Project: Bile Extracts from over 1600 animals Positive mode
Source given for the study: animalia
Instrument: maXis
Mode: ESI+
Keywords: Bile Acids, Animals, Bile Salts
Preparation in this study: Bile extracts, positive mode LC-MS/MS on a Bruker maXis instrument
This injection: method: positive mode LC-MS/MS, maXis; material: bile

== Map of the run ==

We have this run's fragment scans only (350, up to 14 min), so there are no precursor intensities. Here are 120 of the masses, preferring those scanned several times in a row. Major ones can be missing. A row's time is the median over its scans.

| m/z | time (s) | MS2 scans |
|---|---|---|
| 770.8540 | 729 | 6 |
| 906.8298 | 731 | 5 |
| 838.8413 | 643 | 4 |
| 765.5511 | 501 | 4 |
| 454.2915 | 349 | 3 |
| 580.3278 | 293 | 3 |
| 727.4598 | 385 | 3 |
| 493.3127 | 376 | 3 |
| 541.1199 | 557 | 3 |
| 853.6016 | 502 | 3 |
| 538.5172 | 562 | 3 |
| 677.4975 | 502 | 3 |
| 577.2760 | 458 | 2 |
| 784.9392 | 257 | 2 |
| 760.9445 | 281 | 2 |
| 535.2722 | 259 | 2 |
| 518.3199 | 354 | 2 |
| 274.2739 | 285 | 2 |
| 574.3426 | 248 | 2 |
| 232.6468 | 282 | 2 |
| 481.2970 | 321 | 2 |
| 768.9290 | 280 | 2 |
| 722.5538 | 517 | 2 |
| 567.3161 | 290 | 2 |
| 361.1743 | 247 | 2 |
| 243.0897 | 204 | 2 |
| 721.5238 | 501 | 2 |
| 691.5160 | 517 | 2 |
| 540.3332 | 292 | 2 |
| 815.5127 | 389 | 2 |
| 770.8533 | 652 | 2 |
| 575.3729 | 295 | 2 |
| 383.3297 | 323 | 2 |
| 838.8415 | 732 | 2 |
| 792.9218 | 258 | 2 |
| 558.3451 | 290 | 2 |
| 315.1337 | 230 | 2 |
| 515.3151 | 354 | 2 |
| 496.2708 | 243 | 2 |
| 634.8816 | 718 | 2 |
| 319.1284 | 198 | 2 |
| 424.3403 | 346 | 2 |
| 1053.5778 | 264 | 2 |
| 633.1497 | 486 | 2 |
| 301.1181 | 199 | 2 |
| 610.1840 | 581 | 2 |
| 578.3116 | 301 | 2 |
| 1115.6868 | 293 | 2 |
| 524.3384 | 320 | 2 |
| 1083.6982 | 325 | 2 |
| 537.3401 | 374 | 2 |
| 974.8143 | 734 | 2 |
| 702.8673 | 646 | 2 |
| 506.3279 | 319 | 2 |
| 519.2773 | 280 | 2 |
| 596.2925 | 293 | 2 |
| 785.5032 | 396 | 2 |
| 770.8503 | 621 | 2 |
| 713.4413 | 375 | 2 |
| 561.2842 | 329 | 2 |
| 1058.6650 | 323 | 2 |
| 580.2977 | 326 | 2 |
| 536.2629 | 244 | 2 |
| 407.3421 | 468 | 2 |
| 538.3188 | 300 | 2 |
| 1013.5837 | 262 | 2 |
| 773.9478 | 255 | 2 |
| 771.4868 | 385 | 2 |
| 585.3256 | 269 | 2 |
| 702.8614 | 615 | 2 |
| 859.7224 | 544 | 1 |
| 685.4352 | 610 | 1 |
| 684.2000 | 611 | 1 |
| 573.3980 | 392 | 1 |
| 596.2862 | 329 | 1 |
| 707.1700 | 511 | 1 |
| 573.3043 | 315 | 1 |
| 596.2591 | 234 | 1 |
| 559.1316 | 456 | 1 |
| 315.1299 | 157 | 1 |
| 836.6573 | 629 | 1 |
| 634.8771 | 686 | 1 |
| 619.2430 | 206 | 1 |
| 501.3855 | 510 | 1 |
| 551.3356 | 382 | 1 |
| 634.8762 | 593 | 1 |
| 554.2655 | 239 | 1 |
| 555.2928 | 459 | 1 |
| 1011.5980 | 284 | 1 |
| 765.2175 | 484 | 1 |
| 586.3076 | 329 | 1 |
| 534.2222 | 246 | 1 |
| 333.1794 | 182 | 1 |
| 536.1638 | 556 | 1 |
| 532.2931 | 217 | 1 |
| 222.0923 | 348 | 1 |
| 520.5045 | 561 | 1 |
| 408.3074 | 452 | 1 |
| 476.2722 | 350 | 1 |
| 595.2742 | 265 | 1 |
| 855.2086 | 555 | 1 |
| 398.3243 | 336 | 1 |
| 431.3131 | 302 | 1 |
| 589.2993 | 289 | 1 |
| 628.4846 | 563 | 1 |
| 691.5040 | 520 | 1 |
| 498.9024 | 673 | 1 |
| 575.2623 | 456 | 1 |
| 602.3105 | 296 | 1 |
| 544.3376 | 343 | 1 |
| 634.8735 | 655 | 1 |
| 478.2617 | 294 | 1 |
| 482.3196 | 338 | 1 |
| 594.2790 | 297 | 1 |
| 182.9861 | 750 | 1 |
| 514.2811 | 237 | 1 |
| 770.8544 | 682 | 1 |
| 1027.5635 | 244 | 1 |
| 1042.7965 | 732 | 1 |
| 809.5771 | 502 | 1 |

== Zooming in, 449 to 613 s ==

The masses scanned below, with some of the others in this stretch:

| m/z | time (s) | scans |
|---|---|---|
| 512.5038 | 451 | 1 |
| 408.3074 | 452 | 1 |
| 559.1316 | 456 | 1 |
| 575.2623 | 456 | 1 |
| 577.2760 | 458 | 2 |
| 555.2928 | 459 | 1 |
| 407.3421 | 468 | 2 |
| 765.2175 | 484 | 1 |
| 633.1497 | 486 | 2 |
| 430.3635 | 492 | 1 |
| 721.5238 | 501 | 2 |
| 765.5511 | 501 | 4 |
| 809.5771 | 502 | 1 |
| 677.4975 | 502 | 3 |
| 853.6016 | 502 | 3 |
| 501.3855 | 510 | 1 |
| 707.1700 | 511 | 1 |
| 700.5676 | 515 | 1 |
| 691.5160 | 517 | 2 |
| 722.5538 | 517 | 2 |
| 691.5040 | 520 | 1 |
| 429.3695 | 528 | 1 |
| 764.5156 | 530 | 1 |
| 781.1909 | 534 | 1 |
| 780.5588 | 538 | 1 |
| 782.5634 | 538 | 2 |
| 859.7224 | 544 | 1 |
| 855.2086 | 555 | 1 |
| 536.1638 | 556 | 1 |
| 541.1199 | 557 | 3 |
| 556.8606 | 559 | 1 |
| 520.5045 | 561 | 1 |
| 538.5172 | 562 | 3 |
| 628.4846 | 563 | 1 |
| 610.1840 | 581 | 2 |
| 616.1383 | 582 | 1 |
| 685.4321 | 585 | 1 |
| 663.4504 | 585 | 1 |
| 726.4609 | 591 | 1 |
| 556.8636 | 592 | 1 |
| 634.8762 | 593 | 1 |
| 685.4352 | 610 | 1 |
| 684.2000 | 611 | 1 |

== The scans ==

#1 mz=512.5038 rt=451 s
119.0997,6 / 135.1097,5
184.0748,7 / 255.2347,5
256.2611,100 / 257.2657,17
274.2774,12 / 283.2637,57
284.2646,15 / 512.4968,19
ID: The ion is C32H66NO3+. This scan alone may not settle the call.

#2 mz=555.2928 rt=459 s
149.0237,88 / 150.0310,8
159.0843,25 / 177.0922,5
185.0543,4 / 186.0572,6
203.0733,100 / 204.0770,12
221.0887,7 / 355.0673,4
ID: The ion is C32H43O8+. Another ion of the same compound would help confirm this. Much of the strong signal is not assigned to this ion.

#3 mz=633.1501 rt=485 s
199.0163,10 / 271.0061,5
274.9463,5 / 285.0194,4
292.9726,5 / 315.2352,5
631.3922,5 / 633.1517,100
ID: Likely siloxane background ion. This scan alone may not settle the call.

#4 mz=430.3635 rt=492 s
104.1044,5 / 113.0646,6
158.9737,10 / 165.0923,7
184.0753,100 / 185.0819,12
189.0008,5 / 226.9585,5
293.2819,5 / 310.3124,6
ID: By mass alone: 165.0923 C10H13O2+. Formula candidates: C23H48N3O4+, score 0.35; C28H48NO2+, score 0.20.

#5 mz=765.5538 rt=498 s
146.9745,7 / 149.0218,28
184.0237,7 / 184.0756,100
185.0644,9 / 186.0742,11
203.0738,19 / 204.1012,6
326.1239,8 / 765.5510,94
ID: A weak lead: SM 38:6;O3, C43H77N2O7P, [M+H]+.
Annotated peaks: 184.0756 C12H10NO+; 204.1012 C12H14NO2+; 765.5510 C43H78N2O7P+ (precursor)

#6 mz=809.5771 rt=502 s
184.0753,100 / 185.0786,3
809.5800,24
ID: Tentative composition C45H82N2O8P+. This scan alone may not settle the call.
Annotated peaks: 184.0753 C12H10NO+; 809.5800 C45H82N2O8P+ (precursor)

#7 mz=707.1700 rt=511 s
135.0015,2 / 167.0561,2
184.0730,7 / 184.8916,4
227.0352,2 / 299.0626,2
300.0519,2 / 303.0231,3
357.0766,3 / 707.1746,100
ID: Likely siloxane background ion. This scan alone may not settle the call.

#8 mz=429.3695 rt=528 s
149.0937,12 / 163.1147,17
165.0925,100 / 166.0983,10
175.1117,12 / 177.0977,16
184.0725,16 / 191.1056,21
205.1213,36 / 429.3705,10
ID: Tentative composition C29H49O2+.
Annotated peaks: 165.0925 C10H13O2+; 175.1117 C12H15O+; 191.1056 C12H15O2+; 205.1213 C13H17O2+; 429.3705 C29H49O2+ (precursor)

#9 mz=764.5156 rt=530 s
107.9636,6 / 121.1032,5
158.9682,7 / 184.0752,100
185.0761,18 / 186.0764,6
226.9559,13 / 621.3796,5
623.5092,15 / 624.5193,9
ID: Tentative composition C43H75NO8P+.
Annotated peaks: 158.9682 CH4O7P+; 184.0752 C12H10NO+; 186.0764 C8H12NO4+

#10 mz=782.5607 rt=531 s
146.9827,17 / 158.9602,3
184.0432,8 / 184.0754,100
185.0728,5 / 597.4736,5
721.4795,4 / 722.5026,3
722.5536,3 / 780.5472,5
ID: Tentative composition C44H81NO8P+. Likely class: Glycerophospholipids.
Annotated peaks: 184.0754 C12H10NO+

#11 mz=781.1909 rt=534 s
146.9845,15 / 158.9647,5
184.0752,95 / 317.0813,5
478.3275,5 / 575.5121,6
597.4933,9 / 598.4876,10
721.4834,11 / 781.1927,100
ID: Likely siloxane background ion. This scan alone may not settle the call.

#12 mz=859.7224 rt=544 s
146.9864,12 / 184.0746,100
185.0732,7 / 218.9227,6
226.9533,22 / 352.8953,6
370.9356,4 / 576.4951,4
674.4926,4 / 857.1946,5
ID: Tentative composition C49H100N2O7P+.

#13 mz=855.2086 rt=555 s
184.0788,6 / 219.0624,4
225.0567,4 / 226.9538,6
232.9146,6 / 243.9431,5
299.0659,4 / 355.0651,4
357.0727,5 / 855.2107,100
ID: Tentative composition C42H40NaO18+. This scan alone may not settle the call.

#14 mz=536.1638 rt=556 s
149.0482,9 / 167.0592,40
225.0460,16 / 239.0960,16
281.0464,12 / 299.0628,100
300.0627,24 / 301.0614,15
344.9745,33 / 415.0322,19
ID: Likely siloxane background ion.

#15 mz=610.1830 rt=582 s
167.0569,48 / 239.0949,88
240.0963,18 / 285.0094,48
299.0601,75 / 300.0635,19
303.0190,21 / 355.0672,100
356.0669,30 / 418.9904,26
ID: Likely siloxane background ion.

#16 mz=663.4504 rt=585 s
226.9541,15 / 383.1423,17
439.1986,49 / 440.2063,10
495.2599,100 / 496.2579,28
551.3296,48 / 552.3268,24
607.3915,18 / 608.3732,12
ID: The ion is C42H64O4P+. This scan alone may not settle the call. Much of the strong signal is not assigned to this ion.

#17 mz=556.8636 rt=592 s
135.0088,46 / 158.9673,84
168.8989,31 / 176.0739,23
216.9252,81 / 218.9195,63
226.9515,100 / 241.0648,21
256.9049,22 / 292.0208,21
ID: Likely inorganic or metal-containing ion.

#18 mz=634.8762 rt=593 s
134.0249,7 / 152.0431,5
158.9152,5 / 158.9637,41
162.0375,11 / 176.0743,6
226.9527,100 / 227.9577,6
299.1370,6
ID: Likely salt cluster ion.

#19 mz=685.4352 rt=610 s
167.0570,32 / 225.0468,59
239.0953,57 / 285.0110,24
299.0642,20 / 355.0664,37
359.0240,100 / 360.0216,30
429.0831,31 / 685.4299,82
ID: Likely siloxane background ion.

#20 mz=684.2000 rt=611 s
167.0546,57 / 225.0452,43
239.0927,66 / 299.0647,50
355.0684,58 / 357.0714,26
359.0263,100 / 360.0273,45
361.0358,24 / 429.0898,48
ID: Likely siloxane background ion.

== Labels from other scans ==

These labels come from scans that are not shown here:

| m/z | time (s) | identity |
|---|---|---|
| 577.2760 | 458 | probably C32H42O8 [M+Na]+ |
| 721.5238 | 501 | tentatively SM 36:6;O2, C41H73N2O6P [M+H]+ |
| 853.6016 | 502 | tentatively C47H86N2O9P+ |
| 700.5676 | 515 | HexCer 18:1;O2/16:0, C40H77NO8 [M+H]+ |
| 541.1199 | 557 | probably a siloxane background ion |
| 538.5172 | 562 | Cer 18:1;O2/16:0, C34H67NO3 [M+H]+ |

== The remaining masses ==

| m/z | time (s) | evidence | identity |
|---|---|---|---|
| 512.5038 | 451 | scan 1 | probably C32H66NO3+ |
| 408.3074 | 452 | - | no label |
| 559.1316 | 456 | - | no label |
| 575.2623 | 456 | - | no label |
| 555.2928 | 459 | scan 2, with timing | probably [M+H]+ of the molecule that gives 577.2760 (C32H42O8) |
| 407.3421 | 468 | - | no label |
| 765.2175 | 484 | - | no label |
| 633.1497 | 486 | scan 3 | probably a siloxane background ion |
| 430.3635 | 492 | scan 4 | no label |
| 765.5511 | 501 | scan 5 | tentatively SM 38:6;O3, C43H77N2O7P [M+H]+ |
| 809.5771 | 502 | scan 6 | tentatively C45H82N2O8P+ |
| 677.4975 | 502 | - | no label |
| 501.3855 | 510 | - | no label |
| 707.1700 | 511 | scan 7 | probably a siloxane background ion |
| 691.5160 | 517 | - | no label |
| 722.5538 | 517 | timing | probably [M+Na]+ of the molecule that gives 700.5676 (HexCer 18:1;O2/16:0) |
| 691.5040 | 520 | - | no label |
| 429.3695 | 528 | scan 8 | tentatively C29H49O2+ |
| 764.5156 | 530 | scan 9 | tentatively C43H75NO8P+ |
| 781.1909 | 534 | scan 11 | probably a siloxane background ion |
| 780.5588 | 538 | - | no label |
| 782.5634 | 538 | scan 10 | tentatively C44H81NO8P+ |
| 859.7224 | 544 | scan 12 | tentatively C49H100N2O7P+ |
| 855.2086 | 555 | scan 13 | tentatively C42H40NaO18+ |
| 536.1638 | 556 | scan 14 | probably a siloxane background ion |
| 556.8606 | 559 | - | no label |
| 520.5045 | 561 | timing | probably [M+H-H2O]+ of the molecule that gives 538.5172 (Cer 18:1;O2/16:0) |
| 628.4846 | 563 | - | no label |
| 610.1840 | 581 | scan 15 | probably a siloxane background ion |
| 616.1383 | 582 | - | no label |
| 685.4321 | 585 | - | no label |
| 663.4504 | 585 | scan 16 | probably C42H64O4P+ (the spectrum may be mixed) |
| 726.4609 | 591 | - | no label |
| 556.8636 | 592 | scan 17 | probably an inorganic or metal-containing ion |
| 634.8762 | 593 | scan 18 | probably a salt cluster ion |
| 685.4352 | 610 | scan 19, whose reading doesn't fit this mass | no label |
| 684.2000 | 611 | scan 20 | probably a siloxane background ion |

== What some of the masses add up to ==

- At 458 s, 2 masses probably come from one molecule, C32H42O8: 577.2760 [M+Na]+ and 555.2928 [M+H]+.
- At 515 s, 2 masses probably come from one molecule, HexCer 18:1;O2/16:0 (C40H77NO8): 700.5676 [M+H]+ and 722.5538 [M+Na]+.
- At 562 s, 2 masses probably come from one molecule, Cer 18:1;O2/16:0 (C34H67NO3): 538.5172 [M+H]+ and 520.5045 [M+H-H2O]+.